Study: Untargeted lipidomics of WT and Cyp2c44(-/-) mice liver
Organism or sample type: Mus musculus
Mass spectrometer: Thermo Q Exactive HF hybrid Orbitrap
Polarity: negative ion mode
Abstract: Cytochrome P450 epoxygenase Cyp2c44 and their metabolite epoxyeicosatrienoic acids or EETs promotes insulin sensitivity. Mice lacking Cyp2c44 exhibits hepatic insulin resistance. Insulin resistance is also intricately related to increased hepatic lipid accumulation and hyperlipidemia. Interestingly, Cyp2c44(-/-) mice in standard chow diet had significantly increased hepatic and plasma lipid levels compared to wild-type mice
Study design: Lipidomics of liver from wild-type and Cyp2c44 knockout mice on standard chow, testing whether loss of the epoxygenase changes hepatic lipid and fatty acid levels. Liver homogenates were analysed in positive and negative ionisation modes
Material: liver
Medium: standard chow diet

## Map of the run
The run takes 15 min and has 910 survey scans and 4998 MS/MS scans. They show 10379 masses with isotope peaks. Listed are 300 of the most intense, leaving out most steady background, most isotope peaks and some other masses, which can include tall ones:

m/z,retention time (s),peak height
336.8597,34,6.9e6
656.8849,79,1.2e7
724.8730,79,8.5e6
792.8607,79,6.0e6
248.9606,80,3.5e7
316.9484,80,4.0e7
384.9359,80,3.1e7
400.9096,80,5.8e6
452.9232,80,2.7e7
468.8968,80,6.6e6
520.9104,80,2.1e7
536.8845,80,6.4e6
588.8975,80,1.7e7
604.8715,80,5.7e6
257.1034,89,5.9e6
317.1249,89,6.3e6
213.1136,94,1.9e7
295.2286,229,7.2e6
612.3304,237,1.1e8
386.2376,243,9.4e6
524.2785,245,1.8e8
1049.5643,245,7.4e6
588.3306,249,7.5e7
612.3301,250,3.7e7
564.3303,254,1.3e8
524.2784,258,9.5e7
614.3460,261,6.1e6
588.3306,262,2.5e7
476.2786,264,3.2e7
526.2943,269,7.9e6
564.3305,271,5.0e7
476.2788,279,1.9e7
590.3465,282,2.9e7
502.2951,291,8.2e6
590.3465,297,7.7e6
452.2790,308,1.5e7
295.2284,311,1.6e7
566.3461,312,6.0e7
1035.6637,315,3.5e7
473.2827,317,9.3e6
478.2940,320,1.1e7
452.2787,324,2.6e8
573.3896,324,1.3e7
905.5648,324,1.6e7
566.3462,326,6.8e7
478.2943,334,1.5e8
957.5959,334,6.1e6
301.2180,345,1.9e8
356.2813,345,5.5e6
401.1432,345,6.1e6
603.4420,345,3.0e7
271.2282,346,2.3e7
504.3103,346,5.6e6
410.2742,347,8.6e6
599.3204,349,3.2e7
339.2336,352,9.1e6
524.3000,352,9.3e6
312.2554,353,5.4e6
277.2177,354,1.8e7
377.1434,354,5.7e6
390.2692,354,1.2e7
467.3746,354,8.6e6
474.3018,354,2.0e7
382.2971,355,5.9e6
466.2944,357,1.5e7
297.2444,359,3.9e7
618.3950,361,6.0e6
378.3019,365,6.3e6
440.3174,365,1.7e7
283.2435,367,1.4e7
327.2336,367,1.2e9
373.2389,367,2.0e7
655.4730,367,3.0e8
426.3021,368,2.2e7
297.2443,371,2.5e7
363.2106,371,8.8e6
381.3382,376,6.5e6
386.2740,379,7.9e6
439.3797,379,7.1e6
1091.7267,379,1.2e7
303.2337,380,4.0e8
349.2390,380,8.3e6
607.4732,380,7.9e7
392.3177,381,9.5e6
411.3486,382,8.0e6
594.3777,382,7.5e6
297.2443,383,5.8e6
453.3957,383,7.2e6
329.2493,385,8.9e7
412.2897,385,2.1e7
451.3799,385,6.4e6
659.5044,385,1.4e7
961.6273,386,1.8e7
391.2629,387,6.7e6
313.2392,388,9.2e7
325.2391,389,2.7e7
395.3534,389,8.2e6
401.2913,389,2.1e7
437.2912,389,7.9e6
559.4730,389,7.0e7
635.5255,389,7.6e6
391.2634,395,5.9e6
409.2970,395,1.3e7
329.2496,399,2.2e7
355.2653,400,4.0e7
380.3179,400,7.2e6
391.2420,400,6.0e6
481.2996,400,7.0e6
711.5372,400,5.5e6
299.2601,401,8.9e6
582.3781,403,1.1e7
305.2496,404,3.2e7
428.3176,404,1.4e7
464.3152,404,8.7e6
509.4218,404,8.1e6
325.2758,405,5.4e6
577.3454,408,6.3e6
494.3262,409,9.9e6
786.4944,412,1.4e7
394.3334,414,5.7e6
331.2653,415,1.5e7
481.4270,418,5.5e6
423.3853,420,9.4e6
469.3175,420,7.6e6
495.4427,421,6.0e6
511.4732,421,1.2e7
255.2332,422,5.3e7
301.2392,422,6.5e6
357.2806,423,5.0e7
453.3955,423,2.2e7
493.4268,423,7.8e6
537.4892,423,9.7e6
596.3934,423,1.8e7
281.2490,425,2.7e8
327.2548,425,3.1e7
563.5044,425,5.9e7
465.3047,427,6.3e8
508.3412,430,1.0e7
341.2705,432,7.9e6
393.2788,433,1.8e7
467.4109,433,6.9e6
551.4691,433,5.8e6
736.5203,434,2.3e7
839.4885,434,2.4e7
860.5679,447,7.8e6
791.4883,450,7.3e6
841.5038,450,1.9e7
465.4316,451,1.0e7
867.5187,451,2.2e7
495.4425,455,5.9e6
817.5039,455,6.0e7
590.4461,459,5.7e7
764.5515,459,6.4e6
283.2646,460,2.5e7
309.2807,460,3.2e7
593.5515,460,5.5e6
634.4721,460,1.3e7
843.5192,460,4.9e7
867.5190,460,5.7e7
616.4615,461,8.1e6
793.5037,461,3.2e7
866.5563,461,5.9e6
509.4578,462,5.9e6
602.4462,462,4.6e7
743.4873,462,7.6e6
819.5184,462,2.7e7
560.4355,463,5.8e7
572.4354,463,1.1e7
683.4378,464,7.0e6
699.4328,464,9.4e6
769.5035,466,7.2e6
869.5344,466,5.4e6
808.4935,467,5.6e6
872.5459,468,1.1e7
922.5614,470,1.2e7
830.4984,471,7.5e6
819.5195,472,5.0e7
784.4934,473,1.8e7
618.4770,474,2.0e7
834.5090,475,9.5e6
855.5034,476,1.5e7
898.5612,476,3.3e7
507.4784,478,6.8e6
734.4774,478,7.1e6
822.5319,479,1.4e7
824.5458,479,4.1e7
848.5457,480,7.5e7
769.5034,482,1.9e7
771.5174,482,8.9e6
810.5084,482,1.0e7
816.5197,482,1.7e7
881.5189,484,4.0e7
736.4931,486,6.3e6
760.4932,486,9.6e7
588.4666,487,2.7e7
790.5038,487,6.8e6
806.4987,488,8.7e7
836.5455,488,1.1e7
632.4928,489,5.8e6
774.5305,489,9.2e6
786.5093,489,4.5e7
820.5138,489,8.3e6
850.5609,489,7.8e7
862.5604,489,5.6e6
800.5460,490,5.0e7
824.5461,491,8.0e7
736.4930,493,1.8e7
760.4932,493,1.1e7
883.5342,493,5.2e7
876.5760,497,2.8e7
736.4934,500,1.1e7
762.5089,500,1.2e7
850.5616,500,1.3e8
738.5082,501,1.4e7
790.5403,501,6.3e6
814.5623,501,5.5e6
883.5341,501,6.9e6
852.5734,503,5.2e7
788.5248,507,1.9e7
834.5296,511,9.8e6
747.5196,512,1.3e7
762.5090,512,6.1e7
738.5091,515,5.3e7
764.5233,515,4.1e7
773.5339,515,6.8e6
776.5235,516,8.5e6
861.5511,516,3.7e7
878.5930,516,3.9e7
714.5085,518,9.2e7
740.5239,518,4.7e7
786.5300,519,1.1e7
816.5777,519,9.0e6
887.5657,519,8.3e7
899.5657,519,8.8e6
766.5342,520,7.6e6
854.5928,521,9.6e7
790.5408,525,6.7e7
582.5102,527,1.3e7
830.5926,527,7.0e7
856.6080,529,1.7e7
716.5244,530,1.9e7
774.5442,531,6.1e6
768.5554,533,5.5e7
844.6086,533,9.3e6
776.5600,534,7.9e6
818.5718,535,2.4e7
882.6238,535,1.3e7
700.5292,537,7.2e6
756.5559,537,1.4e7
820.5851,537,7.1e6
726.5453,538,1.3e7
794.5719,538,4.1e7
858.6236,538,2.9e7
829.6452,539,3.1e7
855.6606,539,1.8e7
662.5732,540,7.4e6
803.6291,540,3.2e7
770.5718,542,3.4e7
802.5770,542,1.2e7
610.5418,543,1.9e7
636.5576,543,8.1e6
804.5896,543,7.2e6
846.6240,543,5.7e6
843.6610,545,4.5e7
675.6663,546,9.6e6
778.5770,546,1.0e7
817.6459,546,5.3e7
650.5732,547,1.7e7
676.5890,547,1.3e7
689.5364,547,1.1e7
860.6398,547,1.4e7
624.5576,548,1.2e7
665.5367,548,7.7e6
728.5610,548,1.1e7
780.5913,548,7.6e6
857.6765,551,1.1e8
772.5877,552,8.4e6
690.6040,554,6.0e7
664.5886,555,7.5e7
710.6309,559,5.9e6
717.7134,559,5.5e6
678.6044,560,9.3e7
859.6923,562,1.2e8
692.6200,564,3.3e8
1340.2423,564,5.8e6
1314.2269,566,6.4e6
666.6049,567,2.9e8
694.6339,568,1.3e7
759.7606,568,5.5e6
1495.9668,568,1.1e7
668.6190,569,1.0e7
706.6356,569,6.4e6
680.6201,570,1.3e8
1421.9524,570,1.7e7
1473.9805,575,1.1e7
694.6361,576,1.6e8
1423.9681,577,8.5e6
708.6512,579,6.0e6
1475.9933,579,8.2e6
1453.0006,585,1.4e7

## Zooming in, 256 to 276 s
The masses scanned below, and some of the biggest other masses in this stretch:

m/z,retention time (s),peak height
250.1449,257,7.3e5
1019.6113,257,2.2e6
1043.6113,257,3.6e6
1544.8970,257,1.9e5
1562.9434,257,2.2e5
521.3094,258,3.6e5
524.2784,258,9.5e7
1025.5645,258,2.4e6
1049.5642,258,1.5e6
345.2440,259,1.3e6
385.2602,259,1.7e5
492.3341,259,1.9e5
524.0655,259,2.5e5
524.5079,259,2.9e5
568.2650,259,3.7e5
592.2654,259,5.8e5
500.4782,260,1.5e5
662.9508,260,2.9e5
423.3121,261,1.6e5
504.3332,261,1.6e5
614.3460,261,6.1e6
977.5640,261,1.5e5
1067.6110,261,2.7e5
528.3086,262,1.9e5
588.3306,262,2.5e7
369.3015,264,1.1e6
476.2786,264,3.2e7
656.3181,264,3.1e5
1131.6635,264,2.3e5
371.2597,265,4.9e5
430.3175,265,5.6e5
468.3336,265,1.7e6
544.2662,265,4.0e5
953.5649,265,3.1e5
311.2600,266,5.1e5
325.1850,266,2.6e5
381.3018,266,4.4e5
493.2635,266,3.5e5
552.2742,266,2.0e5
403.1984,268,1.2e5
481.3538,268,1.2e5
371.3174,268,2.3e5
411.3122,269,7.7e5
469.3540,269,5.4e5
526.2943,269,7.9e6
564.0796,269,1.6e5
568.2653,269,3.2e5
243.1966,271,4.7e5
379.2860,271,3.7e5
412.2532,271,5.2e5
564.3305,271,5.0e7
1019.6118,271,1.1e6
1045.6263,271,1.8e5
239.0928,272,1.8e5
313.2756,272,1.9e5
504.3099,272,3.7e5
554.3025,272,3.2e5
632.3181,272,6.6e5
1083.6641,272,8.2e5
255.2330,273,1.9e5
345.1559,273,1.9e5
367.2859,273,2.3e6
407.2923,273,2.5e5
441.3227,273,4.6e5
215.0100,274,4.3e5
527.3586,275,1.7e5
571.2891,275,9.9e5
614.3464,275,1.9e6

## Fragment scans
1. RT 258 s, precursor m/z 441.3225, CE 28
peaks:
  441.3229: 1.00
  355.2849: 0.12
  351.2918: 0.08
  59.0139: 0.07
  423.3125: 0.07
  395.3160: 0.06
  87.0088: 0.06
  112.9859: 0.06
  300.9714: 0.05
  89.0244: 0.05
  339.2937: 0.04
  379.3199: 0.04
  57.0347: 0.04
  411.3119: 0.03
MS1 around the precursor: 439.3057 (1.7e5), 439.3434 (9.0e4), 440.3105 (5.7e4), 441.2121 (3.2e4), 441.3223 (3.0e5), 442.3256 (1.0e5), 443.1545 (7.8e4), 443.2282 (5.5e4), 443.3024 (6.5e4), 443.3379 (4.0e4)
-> Ion formula C25H45O6-; adduct and structure open. Confidence 0.98.
Peak formulas, by exact mass:
57.0347 C3H5O-
59.0139 C2H3O2-
87.0088 C3H3O3-
89.0244 C3H5O3-
351.2918 C22H39O3- loss of C3H6O3
355.2849 C21H39O4- loss of C4H6O2
395.3160 C24H43O4- loss of CH2O2
411.3119 C24H43O5- loss of CH2O
423.3125 C25H43O5- loss of H2O
441.3229 C25H45O6- (precursor)

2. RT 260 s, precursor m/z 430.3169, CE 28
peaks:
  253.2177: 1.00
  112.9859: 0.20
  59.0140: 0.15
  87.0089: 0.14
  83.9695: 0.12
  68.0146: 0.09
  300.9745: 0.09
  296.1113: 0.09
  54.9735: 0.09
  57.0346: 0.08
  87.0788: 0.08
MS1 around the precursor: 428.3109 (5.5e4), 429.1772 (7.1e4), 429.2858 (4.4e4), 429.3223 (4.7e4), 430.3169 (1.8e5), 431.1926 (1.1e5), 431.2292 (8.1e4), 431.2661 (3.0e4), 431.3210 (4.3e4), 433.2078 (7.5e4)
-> Ranked ion formulas (unconfirmed): C23H44NO6- 0.47. By mass alone: 87.0089 C3H3O3-, 68.0146 C3H2NO-, 59.0140 C2H3O2-, 57.0346 C3H5O-.

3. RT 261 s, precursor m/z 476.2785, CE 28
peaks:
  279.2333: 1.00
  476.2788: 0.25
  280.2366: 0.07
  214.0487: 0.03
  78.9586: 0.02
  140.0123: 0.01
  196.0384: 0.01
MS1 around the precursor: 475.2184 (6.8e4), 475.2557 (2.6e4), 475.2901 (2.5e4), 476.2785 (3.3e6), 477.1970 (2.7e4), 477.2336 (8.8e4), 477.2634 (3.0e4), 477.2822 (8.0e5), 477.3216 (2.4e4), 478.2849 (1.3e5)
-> lysophosphatidylethanolamine; LPE 18:2; C23H44NO7P; [M-H]-.
Peak formulas, by exact mass:
279.2333 C18H31O2-
476.2788 C23H43NO7P- (precursor)

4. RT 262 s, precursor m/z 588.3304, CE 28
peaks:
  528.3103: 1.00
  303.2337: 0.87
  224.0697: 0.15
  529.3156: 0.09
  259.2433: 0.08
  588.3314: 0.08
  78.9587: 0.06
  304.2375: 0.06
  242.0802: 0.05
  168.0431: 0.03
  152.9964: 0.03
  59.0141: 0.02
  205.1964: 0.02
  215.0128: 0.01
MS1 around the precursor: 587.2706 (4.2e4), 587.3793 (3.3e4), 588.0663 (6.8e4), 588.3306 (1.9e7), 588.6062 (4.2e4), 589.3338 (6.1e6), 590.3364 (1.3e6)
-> LPC 20:4, C28H50NO7P, [M+HCOO]-; lysophosphatidylcholine by its class-specific fragments. Double-bond position and branching are not determined.
Peak formulas, by exact mass:
78.9587 O3P-
224.0697 C7H15NO5P-
242.0802 C7H17NO6P-
259.2433 C19H31-
303.2337 C20H31O2-
528.3103 C27H47NO7P- loss of C2H4O2
588.3314 C29H51NO9P- (precursor)

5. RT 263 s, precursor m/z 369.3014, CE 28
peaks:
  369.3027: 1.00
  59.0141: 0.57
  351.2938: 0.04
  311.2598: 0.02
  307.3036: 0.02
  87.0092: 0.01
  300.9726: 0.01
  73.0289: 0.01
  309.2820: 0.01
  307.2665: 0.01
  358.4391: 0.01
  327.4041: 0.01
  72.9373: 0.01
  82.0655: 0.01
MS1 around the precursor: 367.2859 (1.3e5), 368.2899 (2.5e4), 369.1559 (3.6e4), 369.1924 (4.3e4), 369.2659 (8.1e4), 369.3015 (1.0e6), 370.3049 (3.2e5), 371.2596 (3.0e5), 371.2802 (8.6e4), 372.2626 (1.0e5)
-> Ion formula C22H41O4-; adduct and structure open. Confidence 1.00.
Peak formulas, by exact mass:
59.0141 C2H3O2-
369.3027 C22H41O4- (precursor)

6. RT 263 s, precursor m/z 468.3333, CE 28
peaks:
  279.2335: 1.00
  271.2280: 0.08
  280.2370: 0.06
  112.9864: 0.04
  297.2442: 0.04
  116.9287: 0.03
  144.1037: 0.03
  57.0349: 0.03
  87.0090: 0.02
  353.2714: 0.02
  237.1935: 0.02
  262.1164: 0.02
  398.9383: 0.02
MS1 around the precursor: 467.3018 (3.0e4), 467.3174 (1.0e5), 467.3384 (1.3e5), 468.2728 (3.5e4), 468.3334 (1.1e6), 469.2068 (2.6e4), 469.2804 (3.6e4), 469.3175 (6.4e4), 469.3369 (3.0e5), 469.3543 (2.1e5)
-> Formula only (level 4): ion C26H46NO6-; adduct uncertain.
Peak formulas, by exact mass:
271.2280 C16H31O3-
279.2335 C18H31O2-
297.2442 C18H33O3-

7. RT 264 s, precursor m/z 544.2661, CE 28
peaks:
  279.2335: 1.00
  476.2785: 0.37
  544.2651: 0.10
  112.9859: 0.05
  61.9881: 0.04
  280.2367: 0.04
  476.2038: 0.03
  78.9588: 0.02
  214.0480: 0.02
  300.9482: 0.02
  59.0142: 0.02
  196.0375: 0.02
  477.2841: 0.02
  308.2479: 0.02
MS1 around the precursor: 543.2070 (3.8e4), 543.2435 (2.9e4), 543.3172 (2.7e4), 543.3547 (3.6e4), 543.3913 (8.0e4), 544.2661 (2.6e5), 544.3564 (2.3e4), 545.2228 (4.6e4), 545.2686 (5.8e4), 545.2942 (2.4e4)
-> Appears at about the same time as scan 3, and the two masses fit one molecule, C23H44NO7P, as [M-H]- there and [M-H+HCOONa]- here. Likely the lipid LPE 18:2 (C23H44NO7P, [M-H+HCOONa]-). This ion alone may not settle the call. Confidence 0.76.
Peak formulas, by exact mass:
112.9859 C2H2NaO4-
279.2335 C18H31O2-
476.2785 C23H43NO7P- loss of CHNaO2
544.2651 C24H44NNaO9P- (precursor)

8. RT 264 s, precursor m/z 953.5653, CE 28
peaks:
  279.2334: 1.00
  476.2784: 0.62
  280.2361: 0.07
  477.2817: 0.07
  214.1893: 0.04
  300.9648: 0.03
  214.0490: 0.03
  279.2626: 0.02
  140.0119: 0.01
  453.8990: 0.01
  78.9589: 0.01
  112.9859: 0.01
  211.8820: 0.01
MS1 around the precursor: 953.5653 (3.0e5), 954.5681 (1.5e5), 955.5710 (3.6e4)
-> Comes out with scan 3, and the two masses fit one molecule, C23H44NO7P, as [M-H]- there and [2M-H]- here. The ion is then C46H87N2O14P2-.
Peak formulas, by exact mass:
279.2334 C18H31O2-
476.2784 C23H43NO7P-

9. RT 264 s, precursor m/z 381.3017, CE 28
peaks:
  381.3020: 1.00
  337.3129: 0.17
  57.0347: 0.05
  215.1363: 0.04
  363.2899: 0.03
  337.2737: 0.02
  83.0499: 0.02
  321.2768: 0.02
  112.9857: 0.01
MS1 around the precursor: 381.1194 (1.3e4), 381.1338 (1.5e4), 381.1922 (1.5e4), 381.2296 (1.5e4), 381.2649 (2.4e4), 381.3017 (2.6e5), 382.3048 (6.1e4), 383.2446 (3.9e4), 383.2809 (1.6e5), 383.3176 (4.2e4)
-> Ion C23H41O4-, likely [M-H]- of C23H42O4; structure open. Confidence 0.96.
Possible structures for C23H42O4 [M-H]- (probability):
0.07 CCCCCCCCCCCC(C(C)C(=O)O)C1(CCCCC(=O)O)CC1
0.04 CCCCCCCCCCCCCCCC1(C)CC2(C)OC(=O)CC2OO1
0.03 3-[1-(6-carboxyhexyl)cyclopropyl]-2-methyldodecanoic acid, CCCCCCCCCC(C(C)C(=O)O)C1(CCCCCCC(=O)O)CC1
0.86 not listed
Peak formulas, by exact mass:
57.0347 C3H5O-
83.0499 C5H7O-
337.3129 C22H41O2- loss of CO2
363.2899 C23H39O3- loss of H2O
381.3020 C23H41O4- (precursor)

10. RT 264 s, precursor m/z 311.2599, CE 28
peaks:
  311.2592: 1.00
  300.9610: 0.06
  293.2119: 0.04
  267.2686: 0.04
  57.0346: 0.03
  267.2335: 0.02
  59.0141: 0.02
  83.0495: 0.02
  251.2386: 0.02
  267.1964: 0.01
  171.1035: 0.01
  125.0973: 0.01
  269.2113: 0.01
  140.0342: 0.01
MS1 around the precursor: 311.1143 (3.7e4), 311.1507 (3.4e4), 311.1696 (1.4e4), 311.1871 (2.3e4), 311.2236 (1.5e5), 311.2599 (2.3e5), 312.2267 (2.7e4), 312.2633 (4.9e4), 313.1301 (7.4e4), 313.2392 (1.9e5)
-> Ion formula probably C19H35O3-. The spectrum may be mixed.

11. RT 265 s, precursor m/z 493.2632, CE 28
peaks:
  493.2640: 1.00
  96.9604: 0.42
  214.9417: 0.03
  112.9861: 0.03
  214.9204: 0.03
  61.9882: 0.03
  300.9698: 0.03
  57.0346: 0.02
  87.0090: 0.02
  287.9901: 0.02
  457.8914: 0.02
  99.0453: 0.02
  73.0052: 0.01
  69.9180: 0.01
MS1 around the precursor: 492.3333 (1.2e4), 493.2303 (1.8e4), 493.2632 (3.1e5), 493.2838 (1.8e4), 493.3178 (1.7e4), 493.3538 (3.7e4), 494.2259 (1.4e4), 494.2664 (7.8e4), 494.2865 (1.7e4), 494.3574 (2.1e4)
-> Ion C27H41O6S-, likely [M-H]- of C27H42O6S; structure open. Confidence 0.80. Class: Steroids and steroid derivatives.
Possible structures for C27H42O6S [M-H]- (probability):
0.22 CC(C)=CC(=O)CC(C)C1CCC2C3CC(O)C4CC(OS(=O)(=O)O)CCC4(C)C3=CCC12C
0.08 CC(C)=CCCC(C)C1CCC2C3CC=C4CC(OS(=O)(=O)O)CCC4(C(=O)O)C3CCC12C
0.04 CC(C=CCC(C)C1CCC2C3=CC(=O)C4CC(O)CCC4(C)C3CCC21C)COS(=O)(=O)O
0.66 not listed
Peak formulas, by exact mass:
57.0346 C3H5O-
87.0090 C3H3O3-
96.9604 HO4S-
493.2640 C27H41O6S- (precursor)

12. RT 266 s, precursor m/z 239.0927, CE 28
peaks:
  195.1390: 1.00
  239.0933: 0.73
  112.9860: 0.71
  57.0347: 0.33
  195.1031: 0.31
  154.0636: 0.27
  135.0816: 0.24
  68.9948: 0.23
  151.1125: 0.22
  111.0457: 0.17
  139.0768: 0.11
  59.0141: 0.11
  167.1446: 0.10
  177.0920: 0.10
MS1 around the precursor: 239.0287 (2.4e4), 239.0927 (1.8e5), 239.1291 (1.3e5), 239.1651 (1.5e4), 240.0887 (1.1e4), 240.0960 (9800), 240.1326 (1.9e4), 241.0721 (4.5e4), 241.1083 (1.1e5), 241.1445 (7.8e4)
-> Ion C12H15O5-, likely [M-H]- of C12H16O5; structure open.

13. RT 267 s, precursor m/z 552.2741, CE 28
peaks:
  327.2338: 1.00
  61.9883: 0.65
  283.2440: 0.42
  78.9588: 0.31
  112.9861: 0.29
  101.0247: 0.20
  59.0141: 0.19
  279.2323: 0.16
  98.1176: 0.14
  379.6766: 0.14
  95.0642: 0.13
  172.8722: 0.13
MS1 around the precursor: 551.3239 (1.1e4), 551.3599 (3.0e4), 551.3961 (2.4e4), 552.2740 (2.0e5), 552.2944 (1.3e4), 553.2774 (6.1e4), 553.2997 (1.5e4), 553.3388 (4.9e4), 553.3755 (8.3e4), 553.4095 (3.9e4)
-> By mass alone: 101.0247 C4H5O3-, 59.0141 C2H3O2-.

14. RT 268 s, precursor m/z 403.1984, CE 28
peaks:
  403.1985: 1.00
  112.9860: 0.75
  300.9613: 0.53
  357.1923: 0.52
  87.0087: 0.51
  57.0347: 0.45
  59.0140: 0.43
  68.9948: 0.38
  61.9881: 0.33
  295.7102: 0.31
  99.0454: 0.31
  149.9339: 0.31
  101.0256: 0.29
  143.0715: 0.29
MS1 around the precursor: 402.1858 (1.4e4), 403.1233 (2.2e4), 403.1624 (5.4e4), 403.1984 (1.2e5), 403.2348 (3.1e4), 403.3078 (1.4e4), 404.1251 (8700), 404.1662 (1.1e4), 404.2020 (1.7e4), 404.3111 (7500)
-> Ion formula probably C19H31O9-. The spectrum may be mixed.

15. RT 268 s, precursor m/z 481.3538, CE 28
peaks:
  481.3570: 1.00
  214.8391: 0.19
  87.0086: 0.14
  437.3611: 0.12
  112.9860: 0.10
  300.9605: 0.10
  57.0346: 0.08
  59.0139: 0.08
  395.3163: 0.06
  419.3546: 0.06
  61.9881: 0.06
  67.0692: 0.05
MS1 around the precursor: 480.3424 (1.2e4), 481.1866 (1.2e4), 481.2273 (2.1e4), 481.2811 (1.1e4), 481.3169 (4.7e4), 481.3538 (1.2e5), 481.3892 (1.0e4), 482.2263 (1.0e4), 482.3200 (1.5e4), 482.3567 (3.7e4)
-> Ion formula probably C28H49O6-. A better scan would help confirm this.

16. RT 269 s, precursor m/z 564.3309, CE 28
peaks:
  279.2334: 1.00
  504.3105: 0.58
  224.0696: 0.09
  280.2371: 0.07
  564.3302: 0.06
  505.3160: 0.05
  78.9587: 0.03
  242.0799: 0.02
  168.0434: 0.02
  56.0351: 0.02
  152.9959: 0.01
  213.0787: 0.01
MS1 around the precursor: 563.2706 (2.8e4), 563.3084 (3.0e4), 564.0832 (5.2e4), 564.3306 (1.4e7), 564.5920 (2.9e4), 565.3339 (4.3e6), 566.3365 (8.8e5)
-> Lipid: LPC 18:2 (C26H50NO7P, [M+HCOO]-). Double-bond position and branching are not determined.
Peak formulas, by exact mass:
224.0696 C7H15NO5P-
279.2334 C18H31O2-
504.3105 C25H47NO7P- loss of C2H4O2
564.3302 C27H51NO9P- (precursor)

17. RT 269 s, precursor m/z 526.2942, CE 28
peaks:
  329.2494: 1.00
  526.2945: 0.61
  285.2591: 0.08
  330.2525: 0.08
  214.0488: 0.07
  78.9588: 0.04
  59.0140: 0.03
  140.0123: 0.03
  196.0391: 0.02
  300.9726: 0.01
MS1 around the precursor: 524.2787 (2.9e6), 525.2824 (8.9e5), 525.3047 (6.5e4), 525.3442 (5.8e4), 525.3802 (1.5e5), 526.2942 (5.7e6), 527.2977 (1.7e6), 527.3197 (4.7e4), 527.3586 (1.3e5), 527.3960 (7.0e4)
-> lysophosphatidylethanolamine; LPE 22:5; C27H46NO7P; [M-H]-. Double-bond position and branching are not determined.
Peak formulas, by exact mass:
78.9588 O3P-
214.0488 C5H13NO6P-
285.2591 C21H33-
329.2494 C22H33O2-
526.2945 C27H45NO7P- (precursor)

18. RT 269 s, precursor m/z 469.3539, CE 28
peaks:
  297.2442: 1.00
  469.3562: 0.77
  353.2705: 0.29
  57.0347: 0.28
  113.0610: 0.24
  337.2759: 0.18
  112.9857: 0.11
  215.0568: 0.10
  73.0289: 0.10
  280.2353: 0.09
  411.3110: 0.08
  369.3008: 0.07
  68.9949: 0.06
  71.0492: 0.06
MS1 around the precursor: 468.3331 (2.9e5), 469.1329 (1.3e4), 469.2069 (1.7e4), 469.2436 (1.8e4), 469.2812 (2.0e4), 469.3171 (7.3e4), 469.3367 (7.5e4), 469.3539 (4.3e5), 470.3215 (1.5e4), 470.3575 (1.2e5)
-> Ion C27H49O6-, likely [M-H]- of C27H50O6; structure open. Confidence 0.96.
Peak formulas, by exact mass:
57.0347 C3H5O-
73.0289 C3H5O2-
113.0610 C6H9O2-
215.0568 C9H11O6-
297.2442 C18H33O3-
337.2759 C21H37O3-
353.2705 C21H37O4-
369.3008 C22H41O4-
411.3110 C24H43O5- loss of C3H6O
469.3562 C27H49O6- (precursor)

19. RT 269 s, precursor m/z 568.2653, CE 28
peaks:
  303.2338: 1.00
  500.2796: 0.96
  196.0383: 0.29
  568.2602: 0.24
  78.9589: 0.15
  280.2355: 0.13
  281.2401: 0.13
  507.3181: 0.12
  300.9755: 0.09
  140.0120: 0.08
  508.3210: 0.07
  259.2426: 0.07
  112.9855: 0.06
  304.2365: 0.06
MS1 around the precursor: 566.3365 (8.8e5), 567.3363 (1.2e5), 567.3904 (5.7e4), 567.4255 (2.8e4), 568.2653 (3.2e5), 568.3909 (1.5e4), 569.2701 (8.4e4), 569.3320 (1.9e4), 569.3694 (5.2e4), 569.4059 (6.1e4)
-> Unknown.

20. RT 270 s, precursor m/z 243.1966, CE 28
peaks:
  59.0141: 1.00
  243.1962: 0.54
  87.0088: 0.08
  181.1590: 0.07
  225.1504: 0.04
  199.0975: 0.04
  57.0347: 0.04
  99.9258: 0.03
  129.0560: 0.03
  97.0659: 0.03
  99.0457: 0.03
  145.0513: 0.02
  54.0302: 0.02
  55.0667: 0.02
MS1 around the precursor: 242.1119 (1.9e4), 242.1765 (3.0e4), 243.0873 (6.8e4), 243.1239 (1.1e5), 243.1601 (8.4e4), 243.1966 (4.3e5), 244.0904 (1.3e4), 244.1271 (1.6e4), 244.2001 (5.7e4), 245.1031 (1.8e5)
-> [M-H]- of C14H28O3; a weak lead is hydroxytetradecanoate, CCCCCCCCCCCC(O)CC(=O)O or something close to it. Confidence 0.61.
Peak formulas, by exact mass:
59.0141 C2H3O2-
87.0088 C3H3O3-
243.1962 C14H27O3- (precursor)

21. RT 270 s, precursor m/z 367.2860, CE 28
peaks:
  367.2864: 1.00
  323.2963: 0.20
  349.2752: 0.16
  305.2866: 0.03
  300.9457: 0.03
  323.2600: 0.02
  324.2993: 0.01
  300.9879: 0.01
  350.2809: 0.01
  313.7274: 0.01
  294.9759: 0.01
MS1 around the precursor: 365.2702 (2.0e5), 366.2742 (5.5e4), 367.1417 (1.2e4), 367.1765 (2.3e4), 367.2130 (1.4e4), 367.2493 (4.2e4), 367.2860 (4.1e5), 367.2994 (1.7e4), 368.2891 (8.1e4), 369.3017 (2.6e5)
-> Ion C22H39O4-, likely [M-H]- of C22H40O4; structure open. Confidence 0.98.
Peak formulas, by exact mass:
305.2866 C21H37O- loss of CH2O3
323.2600 C20H35O3- loss of C2H4O
323.2963 C21H39O2- loss of CO2
349.2752 C22H37O3- loss of H2O
367.2864 C22H39O4- (precursor)

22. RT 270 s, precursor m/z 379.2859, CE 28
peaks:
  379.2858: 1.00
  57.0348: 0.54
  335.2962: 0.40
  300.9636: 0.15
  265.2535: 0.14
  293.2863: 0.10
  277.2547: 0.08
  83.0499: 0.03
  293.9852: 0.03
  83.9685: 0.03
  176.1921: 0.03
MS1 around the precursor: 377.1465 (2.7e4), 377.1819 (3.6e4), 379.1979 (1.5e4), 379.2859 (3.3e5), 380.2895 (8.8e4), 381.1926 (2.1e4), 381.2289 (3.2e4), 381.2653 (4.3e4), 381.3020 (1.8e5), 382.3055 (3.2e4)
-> Ion C23H39O4-, likely [M-H]- of C23H40O4; structure open. Confidence 0.98.
Peak formulas, by exact mass:
57.0348 C3H5O-
83.0499 C5H7O-
265.2535 C18H33O-
277.2547 C19H33O-
293.2863 C20H37O- loss of C3H2O3
335.2962 C22H39O2- loss of CO2
379.2858 C23H39O4- (precursor)

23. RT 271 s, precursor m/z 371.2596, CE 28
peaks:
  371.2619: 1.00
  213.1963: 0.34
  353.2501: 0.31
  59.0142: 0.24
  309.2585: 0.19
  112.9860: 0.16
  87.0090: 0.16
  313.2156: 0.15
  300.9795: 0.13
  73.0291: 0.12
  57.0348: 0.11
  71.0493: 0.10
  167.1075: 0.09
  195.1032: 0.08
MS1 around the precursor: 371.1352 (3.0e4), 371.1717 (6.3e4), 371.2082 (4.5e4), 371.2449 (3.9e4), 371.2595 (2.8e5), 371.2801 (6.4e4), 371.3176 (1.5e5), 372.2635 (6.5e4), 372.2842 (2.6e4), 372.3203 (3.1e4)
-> Ion formula C24H35O3-; adduct and structure open. Confidence 0.97. The spectrum may be mixed.
Peak formulas, by exact mass:
57.0348 C3H5O-
59.0142 C2H3O2-
73.0291 C3H5O2-
87.0090 C3H3O3-
167.1075 C10H15O2-
195.1032 C11H15O3-
309.2585 C23H33- loss of CH2O3
353.2501 C24H33O2- loss of H2O
371.2619 C24H35O3- (precursor)

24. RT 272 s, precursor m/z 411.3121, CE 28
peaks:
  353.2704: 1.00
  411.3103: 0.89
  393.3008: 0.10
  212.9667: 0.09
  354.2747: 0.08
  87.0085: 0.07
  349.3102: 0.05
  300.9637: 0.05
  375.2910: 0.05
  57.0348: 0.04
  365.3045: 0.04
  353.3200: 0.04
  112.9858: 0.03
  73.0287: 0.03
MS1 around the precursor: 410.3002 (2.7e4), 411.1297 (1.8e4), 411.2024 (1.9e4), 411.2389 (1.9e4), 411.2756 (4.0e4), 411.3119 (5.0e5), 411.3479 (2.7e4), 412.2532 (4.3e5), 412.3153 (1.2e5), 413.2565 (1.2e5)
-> Ion formula C24H43O5-; adduct and structure open. Confidence 1.00.
Peak formulas, by exact mass:
57.0348 C3H5O-
87.0085 C3H3O3-
353.2704 C21H37O4- loss of C3H6O
375.2910 C24H39O3- loss of 2 H2O
393.3008 C24H41O4- loss of H2O
411.3103 C24H43O5- (precursor)

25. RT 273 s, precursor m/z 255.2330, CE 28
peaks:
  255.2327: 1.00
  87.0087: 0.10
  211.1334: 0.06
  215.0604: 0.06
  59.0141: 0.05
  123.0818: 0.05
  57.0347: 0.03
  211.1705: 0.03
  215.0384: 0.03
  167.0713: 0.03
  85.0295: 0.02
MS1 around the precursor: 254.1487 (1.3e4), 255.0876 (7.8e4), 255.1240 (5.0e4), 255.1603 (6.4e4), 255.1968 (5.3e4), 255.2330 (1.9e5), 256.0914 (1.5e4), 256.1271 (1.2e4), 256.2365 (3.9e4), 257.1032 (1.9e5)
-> Ion C16H31O2-, likely [M-H]- of C16H32O2; structure open. The spectrum may be mixed.

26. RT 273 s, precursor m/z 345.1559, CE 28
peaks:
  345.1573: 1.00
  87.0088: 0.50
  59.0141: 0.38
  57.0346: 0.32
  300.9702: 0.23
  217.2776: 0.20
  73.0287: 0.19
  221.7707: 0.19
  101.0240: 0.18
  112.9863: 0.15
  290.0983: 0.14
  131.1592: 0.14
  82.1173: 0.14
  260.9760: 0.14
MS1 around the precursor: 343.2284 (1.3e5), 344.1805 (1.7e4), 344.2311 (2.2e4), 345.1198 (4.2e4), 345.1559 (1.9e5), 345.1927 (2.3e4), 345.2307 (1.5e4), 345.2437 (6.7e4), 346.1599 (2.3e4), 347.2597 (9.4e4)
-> Ion formula probably C16H25O8-.

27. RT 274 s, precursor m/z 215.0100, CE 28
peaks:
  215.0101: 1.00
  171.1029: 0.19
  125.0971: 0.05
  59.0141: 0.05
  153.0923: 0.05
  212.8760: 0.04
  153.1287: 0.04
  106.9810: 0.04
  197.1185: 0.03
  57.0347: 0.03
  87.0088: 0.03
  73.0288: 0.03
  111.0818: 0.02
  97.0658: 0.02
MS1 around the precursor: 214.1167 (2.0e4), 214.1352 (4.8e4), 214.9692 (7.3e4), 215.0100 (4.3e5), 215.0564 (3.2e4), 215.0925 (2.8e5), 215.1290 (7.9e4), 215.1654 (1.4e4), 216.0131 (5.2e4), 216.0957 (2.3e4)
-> By mass alone: 87.0088 C3H3O3-, 59.0141 C2H3O2-, 57.0347 C3H5O-. The spectrum may be mixed.

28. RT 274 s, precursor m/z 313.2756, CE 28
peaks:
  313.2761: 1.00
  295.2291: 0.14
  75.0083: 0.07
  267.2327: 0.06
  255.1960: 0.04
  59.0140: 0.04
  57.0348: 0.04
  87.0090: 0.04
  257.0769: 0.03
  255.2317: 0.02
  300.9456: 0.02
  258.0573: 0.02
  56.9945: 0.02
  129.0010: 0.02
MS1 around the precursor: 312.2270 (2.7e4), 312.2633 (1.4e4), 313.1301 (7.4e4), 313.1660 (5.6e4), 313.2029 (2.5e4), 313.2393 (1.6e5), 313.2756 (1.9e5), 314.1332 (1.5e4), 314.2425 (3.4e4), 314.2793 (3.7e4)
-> Ion formula probably C19H37O3-. A better scan would help confirm this. The spectrum may be mixed.

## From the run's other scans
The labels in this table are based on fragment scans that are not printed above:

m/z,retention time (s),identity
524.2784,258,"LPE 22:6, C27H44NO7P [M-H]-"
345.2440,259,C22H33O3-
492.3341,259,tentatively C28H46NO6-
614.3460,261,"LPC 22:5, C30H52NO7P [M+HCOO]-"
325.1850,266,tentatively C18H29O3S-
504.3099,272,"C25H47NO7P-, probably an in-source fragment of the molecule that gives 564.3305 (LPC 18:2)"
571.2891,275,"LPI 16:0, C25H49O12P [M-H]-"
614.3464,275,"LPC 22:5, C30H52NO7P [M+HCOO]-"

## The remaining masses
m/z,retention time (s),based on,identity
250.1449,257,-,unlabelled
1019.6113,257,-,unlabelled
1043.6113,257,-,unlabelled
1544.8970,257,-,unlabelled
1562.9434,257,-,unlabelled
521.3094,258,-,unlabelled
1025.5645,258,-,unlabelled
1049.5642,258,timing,probably [2M-H]- of the molecule that gives 524.2784 (LPE 22:6)
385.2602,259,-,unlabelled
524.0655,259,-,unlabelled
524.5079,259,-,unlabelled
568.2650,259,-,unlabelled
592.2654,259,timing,probably [M-H+HCOONa]- of the molecule that gives 524.2784 (LPE 22:6)
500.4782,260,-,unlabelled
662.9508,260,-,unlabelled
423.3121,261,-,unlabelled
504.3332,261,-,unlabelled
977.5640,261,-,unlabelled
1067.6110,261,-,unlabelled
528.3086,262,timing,probably an in-source fragment of the molecule that gives 588.3306 (LPC 20:4)
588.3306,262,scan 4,"LPC 20:4, C28H50NO7P [M+HCOO]-"
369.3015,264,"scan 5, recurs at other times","C22H41O4- (perhaps background, or a peak's tail)"
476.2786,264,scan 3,"LPE 18:2, C23H44NO7P [M-H]-"
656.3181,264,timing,probably [M+HCOO+HCOONa]- of the molecule that gives 588.3306 (LPC 20:4)
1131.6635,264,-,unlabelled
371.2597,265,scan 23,C24H35O3- (the spectrum may be mixed)
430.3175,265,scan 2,unlabelled
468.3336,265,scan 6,C26H46NO6-
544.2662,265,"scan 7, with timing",probably [M-H+HCOONa]- of the molecule that gives 476.2786 (LPE 18:2)
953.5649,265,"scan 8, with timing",probably [2M-H]- of the molecule that gives 476.2786 (LPE 18:2)
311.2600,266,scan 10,tentatively C19H35O3- (the spectrum may be mixed)
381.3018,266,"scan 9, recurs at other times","probably C23H42O4 [M-H]- (perhaps background, or a peak's tail)"
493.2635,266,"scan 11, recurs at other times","probably C27H42O6S [M-H]- (perhaps background, or a peak's tail)"
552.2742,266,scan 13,unlabelled
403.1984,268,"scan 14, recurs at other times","tentatively C19H31O9- (the spectrum may be mixed) (perhaps background, or a peak's tail)"
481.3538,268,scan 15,tentatively C28H49O6-
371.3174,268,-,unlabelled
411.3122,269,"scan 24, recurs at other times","C24H43O5- (perhaps background, or a peak's tail)"
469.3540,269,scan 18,probably C27H50O6 [M-H]-
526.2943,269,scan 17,"LPE 22:5, C27H46NO7P [M-H]-"
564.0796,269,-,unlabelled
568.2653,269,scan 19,unlabelled
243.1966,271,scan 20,"tentatively hydroxytetradecanoate or an isomer, C14H28O3 [M-H]-"
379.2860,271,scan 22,probably C23H40O4 [M-H]-
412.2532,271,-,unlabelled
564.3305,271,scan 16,"LPC 18:2, C26H50NO7P [M+HCOO]-"
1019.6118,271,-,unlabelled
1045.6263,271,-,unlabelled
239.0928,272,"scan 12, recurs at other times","probably C12H16O5 [M-H]- (perhaps background, or a peak's tail)"
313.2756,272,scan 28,tentatively C19H37O3- (the spectrum may be mixed)
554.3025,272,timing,probably [M+Cl]- of the molecule that gives 564.3305 (LPC 18:2)
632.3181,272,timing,probably [M+HCOO+HCOONa]- of the molecule that gives 564.3305 (LPC 18:2)
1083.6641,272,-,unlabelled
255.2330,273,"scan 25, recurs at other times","probably C16H32O2 [M-H]- (the spectrum may be mixed) (perhaps background, or a peak's tail)"
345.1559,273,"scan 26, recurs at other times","tentatively C16H25O8- (perhaps background, or a peak's tail)"
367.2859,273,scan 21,probably C22H40O4 [M-H]-
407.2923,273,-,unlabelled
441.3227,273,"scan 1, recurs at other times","C25H45O6- (perhaps background, or a peak's tail)"
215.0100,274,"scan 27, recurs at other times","unlabelled (perhaps background, or a peak's tail)"
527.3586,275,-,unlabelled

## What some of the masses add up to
- At 258 s, 3 masses probably come from one molecule, LPE 22:6 (C27H44NO7P): 524.2784 [M-H]-, 592.2654 [M-H+HCOONa]- and 1049.5642 [2M-H]-.
- At 262 s, 3 masses probably come from one molecule, LPC 20:4 (C28H50NO7P): 588.3306 [M+HCOO]-, 656.3181 [M+HCOO+HCOONa]- and 528.3086 fragment.
- At 264 s, 3 masses probably come from one molecule, LPE 18:2 (C23H44NO7P): 476.2786 [M-H]-, 544.2662 [M-H+HCOONa]- and 953.5649 [2M-H]-.
- At 271 s, 4 masses probably come from one molecule, LPC 18:2 (C26H50NO7P): 564.3305 [M+HCOO]-, 554.3025 [M+Cl]-, 632.3181 [M+HCOO+HCOONa]- and 504.3099 fragment.